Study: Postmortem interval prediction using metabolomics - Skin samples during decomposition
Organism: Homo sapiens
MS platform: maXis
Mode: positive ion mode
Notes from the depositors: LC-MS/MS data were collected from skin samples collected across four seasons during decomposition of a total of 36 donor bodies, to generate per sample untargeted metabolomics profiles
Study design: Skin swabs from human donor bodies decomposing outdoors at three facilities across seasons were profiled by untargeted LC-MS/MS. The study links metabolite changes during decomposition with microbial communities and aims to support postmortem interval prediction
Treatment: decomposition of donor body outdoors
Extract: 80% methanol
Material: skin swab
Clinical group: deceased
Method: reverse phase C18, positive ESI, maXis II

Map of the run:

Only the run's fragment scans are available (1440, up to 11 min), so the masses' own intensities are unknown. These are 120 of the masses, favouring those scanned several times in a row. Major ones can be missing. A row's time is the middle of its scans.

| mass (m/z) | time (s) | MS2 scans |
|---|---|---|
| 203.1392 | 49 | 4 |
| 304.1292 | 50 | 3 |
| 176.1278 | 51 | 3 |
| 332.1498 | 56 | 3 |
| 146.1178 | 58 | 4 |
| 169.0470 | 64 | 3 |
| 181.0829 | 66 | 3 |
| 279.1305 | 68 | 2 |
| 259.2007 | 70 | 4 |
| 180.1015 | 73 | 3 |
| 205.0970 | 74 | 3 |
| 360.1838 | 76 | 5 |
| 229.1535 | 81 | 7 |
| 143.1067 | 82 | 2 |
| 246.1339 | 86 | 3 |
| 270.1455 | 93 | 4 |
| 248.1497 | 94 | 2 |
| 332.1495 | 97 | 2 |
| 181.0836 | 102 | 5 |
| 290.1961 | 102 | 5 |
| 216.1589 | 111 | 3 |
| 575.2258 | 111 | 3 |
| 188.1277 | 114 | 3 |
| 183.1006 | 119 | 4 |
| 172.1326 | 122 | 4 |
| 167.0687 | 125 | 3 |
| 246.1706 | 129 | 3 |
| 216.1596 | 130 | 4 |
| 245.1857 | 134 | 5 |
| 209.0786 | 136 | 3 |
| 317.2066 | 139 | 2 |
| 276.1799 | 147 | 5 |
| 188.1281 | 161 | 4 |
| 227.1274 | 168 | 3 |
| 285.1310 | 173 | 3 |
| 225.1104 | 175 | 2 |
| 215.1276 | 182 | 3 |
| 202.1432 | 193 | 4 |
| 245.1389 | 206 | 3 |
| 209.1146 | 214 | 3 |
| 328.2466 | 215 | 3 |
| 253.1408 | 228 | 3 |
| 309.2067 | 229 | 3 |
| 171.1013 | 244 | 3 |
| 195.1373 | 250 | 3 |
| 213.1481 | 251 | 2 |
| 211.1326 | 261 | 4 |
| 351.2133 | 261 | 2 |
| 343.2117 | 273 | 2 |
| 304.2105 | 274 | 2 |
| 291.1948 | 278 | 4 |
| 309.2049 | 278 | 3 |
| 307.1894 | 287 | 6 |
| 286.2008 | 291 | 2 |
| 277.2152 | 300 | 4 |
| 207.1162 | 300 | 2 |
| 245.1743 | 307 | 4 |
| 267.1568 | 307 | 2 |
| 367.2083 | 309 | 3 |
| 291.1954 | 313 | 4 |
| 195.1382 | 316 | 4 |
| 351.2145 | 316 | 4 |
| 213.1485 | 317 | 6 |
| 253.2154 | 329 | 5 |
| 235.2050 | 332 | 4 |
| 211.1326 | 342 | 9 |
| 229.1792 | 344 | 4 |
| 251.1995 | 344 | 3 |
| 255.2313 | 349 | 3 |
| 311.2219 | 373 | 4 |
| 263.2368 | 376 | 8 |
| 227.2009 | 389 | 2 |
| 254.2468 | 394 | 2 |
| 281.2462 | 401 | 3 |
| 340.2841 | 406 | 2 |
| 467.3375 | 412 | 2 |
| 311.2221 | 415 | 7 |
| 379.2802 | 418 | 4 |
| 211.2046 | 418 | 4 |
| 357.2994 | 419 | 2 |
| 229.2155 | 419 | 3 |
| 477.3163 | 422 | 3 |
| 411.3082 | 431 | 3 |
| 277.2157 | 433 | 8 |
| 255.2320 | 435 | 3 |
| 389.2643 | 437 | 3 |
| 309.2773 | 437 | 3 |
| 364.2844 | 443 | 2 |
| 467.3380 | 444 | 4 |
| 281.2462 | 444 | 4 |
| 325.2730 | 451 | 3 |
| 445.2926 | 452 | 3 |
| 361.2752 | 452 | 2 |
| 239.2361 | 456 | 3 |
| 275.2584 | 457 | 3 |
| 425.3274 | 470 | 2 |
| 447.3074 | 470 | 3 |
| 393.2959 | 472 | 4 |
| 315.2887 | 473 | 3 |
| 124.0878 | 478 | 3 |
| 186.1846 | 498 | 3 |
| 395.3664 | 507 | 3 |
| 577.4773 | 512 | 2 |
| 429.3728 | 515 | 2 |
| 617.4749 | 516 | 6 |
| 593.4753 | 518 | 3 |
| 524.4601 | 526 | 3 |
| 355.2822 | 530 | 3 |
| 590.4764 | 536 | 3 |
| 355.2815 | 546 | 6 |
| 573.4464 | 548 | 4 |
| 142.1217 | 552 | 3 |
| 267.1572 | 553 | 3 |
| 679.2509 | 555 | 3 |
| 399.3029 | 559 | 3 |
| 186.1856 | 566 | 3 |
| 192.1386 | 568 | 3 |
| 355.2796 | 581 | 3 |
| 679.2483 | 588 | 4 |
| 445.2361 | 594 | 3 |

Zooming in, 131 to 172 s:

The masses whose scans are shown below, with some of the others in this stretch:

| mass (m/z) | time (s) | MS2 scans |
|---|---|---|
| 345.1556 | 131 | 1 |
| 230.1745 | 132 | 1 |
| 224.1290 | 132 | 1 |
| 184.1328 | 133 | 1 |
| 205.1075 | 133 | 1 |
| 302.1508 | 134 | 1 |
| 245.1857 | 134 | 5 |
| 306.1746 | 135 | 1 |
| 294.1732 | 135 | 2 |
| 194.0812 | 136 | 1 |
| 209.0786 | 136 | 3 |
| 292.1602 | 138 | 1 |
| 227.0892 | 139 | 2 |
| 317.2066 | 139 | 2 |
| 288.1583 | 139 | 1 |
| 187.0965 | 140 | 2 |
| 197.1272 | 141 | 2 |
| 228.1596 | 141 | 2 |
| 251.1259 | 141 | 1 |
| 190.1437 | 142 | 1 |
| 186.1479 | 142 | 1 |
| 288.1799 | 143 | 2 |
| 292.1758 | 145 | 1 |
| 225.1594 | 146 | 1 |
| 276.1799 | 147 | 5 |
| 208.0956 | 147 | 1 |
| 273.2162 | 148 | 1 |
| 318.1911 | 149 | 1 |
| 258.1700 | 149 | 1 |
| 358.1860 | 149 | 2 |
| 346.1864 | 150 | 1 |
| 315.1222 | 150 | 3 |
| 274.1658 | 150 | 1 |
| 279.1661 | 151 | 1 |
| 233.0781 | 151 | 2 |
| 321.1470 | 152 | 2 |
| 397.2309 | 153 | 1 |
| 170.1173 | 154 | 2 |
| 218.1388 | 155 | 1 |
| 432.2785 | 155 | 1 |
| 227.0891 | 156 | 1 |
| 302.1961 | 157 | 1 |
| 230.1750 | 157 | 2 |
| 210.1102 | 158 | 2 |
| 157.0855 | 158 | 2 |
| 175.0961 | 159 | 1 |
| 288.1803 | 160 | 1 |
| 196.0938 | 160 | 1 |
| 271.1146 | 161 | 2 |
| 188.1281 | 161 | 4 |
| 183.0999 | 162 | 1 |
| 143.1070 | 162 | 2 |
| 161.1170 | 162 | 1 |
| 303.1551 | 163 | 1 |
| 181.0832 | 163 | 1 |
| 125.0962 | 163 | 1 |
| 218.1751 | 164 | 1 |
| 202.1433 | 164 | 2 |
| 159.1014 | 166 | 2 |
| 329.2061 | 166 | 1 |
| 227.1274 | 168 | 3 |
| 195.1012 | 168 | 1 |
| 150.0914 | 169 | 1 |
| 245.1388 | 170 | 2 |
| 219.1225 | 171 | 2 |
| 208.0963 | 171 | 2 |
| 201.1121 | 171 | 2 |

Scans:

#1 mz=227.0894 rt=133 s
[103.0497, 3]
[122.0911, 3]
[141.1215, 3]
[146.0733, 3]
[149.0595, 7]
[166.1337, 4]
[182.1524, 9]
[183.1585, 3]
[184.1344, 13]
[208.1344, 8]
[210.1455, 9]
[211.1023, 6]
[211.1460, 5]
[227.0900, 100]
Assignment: Ion formula C11H15O5+; adduct and structure open. This scan alone may not settle the call.

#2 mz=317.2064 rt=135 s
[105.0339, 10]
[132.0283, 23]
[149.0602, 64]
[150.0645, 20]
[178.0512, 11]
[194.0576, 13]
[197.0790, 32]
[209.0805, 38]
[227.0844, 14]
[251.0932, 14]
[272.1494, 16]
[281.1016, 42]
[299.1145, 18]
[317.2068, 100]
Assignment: Losses from the precursor: C2H7N to 272.1494. No confident formula. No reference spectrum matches.

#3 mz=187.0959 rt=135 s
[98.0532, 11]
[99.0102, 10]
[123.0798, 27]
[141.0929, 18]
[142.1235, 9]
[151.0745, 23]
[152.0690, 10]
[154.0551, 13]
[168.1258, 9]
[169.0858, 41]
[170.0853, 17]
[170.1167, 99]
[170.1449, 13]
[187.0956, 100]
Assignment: Best ion formula, uncertain: C9H15O4+.

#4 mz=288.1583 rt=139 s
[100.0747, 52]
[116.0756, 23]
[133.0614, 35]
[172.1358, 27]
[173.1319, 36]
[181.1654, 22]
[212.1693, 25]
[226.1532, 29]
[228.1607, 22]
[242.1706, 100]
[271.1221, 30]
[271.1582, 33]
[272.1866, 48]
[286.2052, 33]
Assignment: No confident formula. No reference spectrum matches.

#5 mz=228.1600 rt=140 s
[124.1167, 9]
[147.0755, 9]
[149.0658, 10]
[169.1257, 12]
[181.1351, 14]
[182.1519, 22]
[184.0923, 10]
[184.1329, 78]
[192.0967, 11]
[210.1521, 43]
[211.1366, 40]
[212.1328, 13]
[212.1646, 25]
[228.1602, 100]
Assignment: Best ion formula, uncertain: C12H22NO3+.

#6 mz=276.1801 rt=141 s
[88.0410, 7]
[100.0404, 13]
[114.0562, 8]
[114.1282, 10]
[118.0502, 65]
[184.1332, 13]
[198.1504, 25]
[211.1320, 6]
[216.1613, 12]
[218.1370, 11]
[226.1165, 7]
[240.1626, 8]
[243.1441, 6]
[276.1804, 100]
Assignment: Ion C13H26NO5+, likely [M+H]+ of C13H25NO5; structure open. This scan alone may not settle the call. Confidence 0.82.
Peak assignments: m/z 276.1804 C13H26NO5+ precursor; m/z 218.1370 C10H20NO4+ loss of C3H6O; m/z 216.1613 C11H22NO3+ loss of C2H4O2; m/z 211.1320 C12H19O3+; m/z 198.1504 C11H20NO2+ loss of C2H6O3; m/z 184.1332 C10H18NO2+ loss of C3H8O3; m/z 118.0502 C4H8NO3+ loss of C9H18O2; m/z 114.1282 C7H16N+ loss of C6H10O5; m/z 114.0562 C5H8NO2+ loss of C8H18O3; m/z 100.0404 C4H6NO2+ loss of C9H20O3; m/z 88.0410 C3H6NO2+ loss of C10H20O3

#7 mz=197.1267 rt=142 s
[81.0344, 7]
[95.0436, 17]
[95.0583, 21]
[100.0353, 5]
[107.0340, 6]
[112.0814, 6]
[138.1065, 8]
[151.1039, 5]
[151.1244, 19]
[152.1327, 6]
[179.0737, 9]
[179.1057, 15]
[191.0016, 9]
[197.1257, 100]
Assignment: No confident formula. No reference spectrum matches.

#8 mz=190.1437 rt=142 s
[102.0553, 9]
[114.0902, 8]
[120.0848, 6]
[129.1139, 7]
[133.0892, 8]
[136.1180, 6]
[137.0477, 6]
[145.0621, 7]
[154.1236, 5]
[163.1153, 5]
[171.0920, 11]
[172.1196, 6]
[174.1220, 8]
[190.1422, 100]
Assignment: Best ion formula, uncertain: C9H20NO3+. This scan alone may not settle the call.

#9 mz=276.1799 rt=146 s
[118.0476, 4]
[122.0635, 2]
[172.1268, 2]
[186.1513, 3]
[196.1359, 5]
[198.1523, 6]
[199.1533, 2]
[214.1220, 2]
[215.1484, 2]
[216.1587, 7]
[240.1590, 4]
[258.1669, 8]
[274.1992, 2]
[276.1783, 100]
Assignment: Best ion formula, uncertain: C13H26NO5+. This scan alone may not settle the call.

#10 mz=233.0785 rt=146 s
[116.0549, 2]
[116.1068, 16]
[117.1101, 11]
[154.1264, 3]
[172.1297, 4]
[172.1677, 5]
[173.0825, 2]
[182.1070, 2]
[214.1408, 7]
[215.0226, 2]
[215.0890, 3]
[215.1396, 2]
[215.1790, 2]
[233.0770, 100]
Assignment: Best ion formula, uncertain: C11H14NaO4+. This scan alone may not settle the call.

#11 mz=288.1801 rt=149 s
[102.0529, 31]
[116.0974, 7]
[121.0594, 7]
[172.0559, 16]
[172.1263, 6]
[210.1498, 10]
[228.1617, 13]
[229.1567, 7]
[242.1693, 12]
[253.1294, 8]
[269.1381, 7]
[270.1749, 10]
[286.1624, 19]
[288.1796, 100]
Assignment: Best ion formula, uncertain: C14H26NO5+.

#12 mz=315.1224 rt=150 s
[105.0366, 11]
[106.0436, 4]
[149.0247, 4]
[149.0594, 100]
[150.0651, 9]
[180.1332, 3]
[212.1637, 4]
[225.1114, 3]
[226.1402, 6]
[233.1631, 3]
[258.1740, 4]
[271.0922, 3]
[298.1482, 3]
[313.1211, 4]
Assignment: [M+H]+ of C18H18O5, probably Diethylene glycol dibenzoate, O=C(OCCOCCOC(=O)c1ccccc1)c1ccccc1. This scan alone may not settle the call. Confidence 0.87.
Structure candidates for C18H18O5 [M+H]+, most likely first: Diethylene glycol dibenzoate, O=C(OCCOCCOC(=O)c1ccccc1)c1ccccc1, p=0.87; something else, p=0.13
Peak assignments: m/z 149.0594 C9H9O2+ (*CCOC(=O)c1ccccc1)

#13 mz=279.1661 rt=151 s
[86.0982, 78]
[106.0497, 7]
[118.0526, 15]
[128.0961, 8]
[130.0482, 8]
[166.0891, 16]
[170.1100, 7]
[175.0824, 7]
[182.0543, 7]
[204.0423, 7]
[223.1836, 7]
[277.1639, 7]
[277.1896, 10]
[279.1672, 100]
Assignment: Small ions: 106.0497 C3H8NO3+, 86.0982 C5H12N+. Commonly read as 86.0982 (leucine or isoleucine immonium), though other structures fit. No confident formula. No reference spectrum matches.

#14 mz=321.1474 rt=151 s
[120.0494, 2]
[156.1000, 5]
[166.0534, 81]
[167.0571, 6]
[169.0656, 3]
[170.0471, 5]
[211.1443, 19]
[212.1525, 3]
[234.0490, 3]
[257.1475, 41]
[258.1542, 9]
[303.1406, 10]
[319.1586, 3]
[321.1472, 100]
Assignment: Ranked ion formulas (unconfirmed): C13H25N2O5S+ 0.42. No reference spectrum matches.

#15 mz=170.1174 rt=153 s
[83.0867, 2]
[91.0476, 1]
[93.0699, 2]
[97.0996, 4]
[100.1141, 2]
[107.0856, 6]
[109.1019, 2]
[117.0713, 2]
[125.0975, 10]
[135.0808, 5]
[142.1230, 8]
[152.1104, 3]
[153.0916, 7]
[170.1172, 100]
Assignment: Ion formula C9H16NO2+; adduct and structure open. Confidence 1.00.
Peak assignments: m/z 170.1172 C9H16NO2+ precursor; m/z 153.0916 C9H13O2+ loss of NH3; m/z 142.1230 C8H16NO+ loss of CO; m/z 135.0808 C9H11O+ loss of H2O + NH3; m/z 125.0975 C8H13O+ loss of CH3NO; m/z 117.0713 C9H9+ loss of 2 H2O + NH3; m/z 109.1019 C8H13+ loss of CH3NO2; m/z 107.0856 C8H11+ loss of CH5NO2; m/z 97.0996 C7H13+ loss of C2H3NO2; m/z 93.0699 C7H9+ loss of C2H7NO2; m/z 83.0867 C6H11+ loss of C3H5NO2

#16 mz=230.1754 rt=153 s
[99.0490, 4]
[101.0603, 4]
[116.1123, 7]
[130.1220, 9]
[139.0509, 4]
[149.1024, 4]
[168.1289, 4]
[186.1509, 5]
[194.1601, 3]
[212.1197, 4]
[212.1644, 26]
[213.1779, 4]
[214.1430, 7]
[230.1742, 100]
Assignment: Ion C12H24NO3+, likely [M+H]+ of C12H23NO3; structure open.

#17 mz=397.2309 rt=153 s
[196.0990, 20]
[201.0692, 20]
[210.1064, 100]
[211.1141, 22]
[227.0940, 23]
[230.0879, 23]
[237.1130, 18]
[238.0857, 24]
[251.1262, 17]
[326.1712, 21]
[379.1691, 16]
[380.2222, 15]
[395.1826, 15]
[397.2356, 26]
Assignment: No confident formula. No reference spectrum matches.

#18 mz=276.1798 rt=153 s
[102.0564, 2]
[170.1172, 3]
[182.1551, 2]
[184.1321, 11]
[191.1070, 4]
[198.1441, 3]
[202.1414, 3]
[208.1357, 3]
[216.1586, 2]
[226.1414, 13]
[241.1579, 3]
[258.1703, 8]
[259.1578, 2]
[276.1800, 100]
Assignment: Best ion formula, uncertain: C13H26NO5+. This scan alone may not settle the call. Confidence 0.76.
Structure candidates for C13H25NO5 [M+H]+, most likely first: CCC1C(CO)OC(COC)C(C)(NC(C)=O)C1O, p=0.07; COC(=O)CCCCCN1CC(O)C(O)C(O)C1C, p=0.03; something else, p=0.90
Peak assignments: m/z 276.1800 C13H26NO5+ precursor; m/z 258.1703 C13H24NO4+ loss of H2O; m/z 226.1414 C12H20NO3+; m/z 216.1586 C11H22NO3+ loss of C2H4O2; m/z 208.1357 C12H18NO2+; m/z 191.1070 C12H15O2+; m/z 184.1321 C10H18NO2+ loss of C3H8O3; m/z 182.1551 C11H20NO+ loss of C2H6O4; m/z 170.1172 C9H16NO2+ loss of C4H10O3; m/z 102.0564 C4H8NO2+ loss of C9H18O3

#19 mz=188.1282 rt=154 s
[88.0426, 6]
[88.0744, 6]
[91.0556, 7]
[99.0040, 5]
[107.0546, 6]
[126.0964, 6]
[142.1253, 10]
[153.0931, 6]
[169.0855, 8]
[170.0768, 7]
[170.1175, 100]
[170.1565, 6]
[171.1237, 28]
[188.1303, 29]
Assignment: Ion C9H18NO3+, likely [M+H]+ of C9H17NO3; structure open. This scan alone may not settle the call. Confidence 0.91.
Structure candidates for C9H17NO3 [M+H]+, most likely first: 8-amino-7-oxononanoic acid, CC(N)C(=O)CCCCCC(=O)O, p=0.25; something else, p=0.75
Peak assignments: m/z 188.1303 C9H18NO3+ precursor; m/z 170.1175 C9H16NO2+ loss of H2O; m/z 91.0556 C7H7+; m/z 88.0744 C4H10NO+ loss of C5H8O2

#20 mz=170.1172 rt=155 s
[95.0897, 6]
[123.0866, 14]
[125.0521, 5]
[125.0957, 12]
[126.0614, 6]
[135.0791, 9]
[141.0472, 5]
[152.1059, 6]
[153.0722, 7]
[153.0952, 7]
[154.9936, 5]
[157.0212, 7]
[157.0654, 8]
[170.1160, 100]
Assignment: Best ion formula, uncertain: C9H16NO2+.

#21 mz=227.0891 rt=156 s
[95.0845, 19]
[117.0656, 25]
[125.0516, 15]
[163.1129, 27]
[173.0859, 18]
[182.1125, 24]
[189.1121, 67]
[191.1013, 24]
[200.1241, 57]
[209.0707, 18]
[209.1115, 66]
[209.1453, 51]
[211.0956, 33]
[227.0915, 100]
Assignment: Best ion formula, uncertain: C11H15O5+. This scan alone may not settle the call.

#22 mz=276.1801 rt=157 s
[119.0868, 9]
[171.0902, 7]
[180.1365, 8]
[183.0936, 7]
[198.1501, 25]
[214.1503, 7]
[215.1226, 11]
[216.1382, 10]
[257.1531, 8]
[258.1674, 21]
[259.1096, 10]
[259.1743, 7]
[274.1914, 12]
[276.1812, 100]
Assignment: Best ion formula, uncertain: C13H26NO5+. This scan alone may not settle the call.

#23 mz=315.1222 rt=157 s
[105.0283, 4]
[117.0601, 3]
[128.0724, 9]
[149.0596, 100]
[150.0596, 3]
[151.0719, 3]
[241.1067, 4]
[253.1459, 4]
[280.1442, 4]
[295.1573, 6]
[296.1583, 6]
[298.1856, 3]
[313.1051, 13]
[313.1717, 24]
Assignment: Tentatively Diethylene glycol dibenzoate, O=C(OCCOCCOC(=O)c1ccccc1)c1ccccc1 (C18H18O5, [M+H]+). This scan alone may not settle the call. Confidence 0.62.
Structure candidates for C18H18O5 [M+H]+, most likely first: Diethylene glycol dibenzoate, O=C(OCCOCCOC(=O)c1ccccc1)c1ccccc1, p=0.62; something else, p=0.38
Peak assignments: m/z 149.0596 C9H9O2+ loss of C9H10O3

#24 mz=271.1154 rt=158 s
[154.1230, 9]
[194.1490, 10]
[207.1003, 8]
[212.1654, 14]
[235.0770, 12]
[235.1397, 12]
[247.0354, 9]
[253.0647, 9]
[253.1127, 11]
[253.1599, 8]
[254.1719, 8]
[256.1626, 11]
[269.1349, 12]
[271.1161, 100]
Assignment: Ion formula C11H20NaO6+; adduct and structure open. Another ion of the same compound would help confirm this.

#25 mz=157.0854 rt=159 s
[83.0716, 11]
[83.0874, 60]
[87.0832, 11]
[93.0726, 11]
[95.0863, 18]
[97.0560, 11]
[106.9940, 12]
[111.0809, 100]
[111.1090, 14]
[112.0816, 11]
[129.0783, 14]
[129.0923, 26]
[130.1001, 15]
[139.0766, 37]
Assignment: Losses from the precursor: CH2O2 to 111.0809. Ranked ion formulas (unconfirmed): C8H13O3+ 0.93. Assuming C8H13O3+: assigned product ions: 139.0766 C8H11O2+, 129.0923 C7H13O2+, 111.0809 C7H11O+, 95.0863 C7H11+, 83.0874 C6H11+. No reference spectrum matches.

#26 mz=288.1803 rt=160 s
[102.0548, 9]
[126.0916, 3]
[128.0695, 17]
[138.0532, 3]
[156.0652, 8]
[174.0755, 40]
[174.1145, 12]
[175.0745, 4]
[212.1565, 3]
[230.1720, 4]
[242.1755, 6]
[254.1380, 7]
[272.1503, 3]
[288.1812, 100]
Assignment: Ion C14H26NO5+, likely [M+H]+ of C14H25NO5; structure open. Confidence 0.80. Likely class: Carboxylic acids and derivatives.
Peak assignments: m/z 288.1812 C14H26NO5+ precursor; m/z 272.1503 C13H22NO5+ loss of CH4; m/z 254.1380 C13H20NO4+; m/z 242.1755 C13H24NO3+ loss of CH2O2; m/z 175.0745 C11H11O2+; m/z 174.1145 C8H16NO3+ loss of C6H10O2; m/z 174.0755 C7H12NO4+ loss of C7H14O; m/z 156.0652 C7H10NO3+ loss of C7H16O2; m/z 128.0695 C6H10NO2+ loss of C8H16O3; m/z 126.0916 C7H12NO+ loss of C7H14O4; m/z 102.0548 C4H8NO2+ loss of C10H18O3

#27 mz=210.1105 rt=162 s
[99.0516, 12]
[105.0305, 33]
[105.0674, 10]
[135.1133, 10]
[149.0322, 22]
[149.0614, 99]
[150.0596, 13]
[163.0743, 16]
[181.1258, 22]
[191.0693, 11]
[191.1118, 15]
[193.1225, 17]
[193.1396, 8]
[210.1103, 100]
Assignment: Appears at about the same time as scan 19, and together they fit one molecule, C9H17NO3, as [M+H]+ there and [M+Na]+ here. Without that clue: Ion formula C11H16NO3+; adduct and structure open. This scan alone may not settle the call.

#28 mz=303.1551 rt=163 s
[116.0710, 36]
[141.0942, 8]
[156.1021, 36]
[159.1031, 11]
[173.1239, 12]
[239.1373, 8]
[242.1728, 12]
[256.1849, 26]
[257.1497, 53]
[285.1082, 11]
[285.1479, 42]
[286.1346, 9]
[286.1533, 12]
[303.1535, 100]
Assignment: Losses from the precursor: CH2O2 to 257.1497. Small ions: 116.0710 C5H10NO2+. Ranked ion formulas (unconfirmed): C10H25N4NaO3P+ 0.08. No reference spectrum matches.

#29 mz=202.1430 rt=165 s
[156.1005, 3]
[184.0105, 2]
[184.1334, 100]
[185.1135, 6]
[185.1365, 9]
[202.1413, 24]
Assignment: Ion C10H20NO3+, likely [M+H]+ of C10H19NO3; structure open. Confidence 0.73.
Structure candidates for C10H19NO3 [M+H]+, most likely first: 9-(methylamino)-9-oxononanoic acid, CNC(=O)CCCCCCCC(=O)O, p=0.31; something else, p=0.69
Peak assignments: m/z 184.1334 C10H18NO2+ loss of H2O

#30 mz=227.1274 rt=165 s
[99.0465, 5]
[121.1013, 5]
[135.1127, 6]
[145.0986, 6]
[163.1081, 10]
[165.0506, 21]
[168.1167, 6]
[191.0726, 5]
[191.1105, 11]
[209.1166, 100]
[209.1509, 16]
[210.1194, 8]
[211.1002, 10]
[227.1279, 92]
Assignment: Ion C12H19O4+, likely [M+H]+ of C12H18O4; structure open. Confidence 0.79.
Peak assignments: m/z 227.1279 C12H19O4+ precursor; m/z 209.1166 C12H17O3+ loss of H2O; m/z 121.1013 C9H13+ loss of C3H6O4

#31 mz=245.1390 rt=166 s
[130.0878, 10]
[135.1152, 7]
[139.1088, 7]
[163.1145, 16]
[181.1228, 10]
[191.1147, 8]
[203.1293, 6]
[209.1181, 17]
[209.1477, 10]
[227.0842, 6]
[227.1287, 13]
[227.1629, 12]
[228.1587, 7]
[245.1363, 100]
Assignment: Best ion formula, uncertain: C12H21O5+. This scan alone may not settle the call.

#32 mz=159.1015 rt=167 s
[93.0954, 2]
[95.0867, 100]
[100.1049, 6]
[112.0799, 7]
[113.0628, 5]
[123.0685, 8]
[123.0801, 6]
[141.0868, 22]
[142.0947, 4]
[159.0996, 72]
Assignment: Losses from the precursor: CH2O2 + H2O to 95.0867. Small ions: 95.0867 C7H11+. Ranked ion formulas (unconfirmed): C8H15O3+ 0.42. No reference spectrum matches.

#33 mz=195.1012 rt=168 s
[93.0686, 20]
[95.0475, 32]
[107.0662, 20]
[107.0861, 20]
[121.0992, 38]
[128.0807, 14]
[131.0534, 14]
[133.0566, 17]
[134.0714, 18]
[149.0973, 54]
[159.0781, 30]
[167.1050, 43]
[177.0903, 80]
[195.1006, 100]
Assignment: Ion formula C11H15O3+; adduct and structure open. Confidence 0.98.
Peak assignments: m/z 195.1006 C11H15O3+ precursor; m/z 177.0903 C11H13O2+ loss of H2O; m/z 167.1050 C10H15O2+ loss of CO; m/z 149.0973 C10H13O+ loss of CH2O2; m/z 107.0861 C8H11+ loss of C3H4O3; m/z 95.0475 C6H7O+ loss of C5H8O2; m/z 93.0686 C7H9+ loss of C4H6O3

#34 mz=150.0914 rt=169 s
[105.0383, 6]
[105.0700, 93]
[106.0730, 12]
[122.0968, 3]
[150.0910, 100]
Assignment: Ion formula C9H12NO+; adduct and structure open. Confidence 1.00. Likely class: Benzene and substituted derivatives.
Peak assignments: m/z 150.0910 C9H12NO+ precursor; m/z 105.0700 C8H9+ loss of CH3NO

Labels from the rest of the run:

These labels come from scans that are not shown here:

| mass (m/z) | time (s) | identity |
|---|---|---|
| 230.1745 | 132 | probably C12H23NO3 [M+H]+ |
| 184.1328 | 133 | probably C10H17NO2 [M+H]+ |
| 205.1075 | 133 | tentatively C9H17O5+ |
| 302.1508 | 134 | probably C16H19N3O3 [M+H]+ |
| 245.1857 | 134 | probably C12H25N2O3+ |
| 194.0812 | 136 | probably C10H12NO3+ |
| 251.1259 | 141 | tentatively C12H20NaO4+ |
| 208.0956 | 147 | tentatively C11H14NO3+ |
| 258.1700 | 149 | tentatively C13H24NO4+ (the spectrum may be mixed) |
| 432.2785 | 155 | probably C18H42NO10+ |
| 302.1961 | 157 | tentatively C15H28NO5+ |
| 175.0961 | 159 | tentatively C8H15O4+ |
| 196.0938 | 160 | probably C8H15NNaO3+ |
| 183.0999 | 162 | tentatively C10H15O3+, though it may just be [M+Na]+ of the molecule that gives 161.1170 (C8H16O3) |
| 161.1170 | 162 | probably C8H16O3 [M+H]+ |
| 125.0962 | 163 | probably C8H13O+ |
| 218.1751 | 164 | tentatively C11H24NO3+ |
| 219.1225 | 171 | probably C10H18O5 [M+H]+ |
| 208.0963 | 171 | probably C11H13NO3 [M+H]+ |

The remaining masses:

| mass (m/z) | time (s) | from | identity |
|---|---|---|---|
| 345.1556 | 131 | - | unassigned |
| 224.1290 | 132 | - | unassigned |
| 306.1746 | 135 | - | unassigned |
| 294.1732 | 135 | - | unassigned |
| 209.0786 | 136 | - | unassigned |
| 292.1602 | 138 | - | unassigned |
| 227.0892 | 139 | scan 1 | probably C11H15O5+ |
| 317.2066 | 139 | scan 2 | unassigned |
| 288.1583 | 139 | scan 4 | unassigned |
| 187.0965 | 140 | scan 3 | tentatively C9H15O4+ |
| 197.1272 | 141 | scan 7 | unassigned |
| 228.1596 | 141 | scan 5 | tentatively C12H22NO3+ |
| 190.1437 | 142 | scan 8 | tentatively C9H20NO3+ |
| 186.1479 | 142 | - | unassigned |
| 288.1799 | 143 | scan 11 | tentatively C14H26NO5+ |
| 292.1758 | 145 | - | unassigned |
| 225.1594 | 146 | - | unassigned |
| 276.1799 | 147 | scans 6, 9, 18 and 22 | probably C13H25NO5 [M+H]+ |
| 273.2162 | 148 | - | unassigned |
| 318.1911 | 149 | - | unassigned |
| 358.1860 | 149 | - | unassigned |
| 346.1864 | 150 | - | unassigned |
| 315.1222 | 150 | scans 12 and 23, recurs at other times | likely Diethylene glycol dibenzoate, C18H18O5 [M+H]+, usually a lab contaminant (perhaps background, or a peak's tail) |
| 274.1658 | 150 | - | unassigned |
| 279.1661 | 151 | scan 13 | unassigned |
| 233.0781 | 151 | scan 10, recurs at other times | tentatively C11H14NaO4+ (perhaps background, or a peak's tail) |
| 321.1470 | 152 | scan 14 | unassigned |
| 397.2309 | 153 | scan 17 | unassigned |
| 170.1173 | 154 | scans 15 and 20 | C9H16NO2+ |
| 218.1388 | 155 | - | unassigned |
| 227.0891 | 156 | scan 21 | tentatively C11H15O5+ |
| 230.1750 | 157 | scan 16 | probably C12H23NO3 [M+H]+ |
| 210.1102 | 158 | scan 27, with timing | probably C11H16NO3+, though it may just be [M+Na]+ of the molecule that gives 188.1281 (C9H17NO3) |
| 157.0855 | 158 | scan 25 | unassigned |
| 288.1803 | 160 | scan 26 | probably C14H25NO5 [M+H]+ |
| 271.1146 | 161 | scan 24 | probably C11H20NaO6+ |
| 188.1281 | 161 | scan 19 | probably C9H17NO3 [M+H]+ |
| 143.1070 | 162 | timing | probably [M+H-H2O]+ of the molecule that gives 161.1170 (C8H16O3) |
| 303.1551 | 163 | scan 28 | unassigned |
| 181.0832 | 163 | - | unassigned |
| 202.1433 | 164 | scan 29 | probably C10H19NO3 [M+H]+ |
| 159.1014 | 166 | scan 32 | unassigned |
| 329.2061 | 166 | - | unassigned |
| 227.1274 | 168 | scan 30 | probably C12H18O4 [M+H]+ |
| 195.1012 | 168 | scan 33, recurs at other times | C11H15O3+ (perhaps background, or a peak's tail) |
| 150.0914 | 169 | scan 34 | C9H12NO+ |
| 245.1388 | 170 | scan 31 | tentatively C12H21O5+ |
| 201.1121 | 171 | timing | probably [M+H-H2O]+ of the molecule that gives 219.1225 (C10H18O5) |

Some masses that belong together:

- At 162 s, 2 masses probably come from one molecule, C8H16O3: 161.1170 [M+H]+ and 143.1070 [M+H-H2O]+.
- At 171 s, 2 masses probably come from one molecule, C10H18O5: 219.1225 [M+H]+ and 201.1121 [M+H-H2O]+.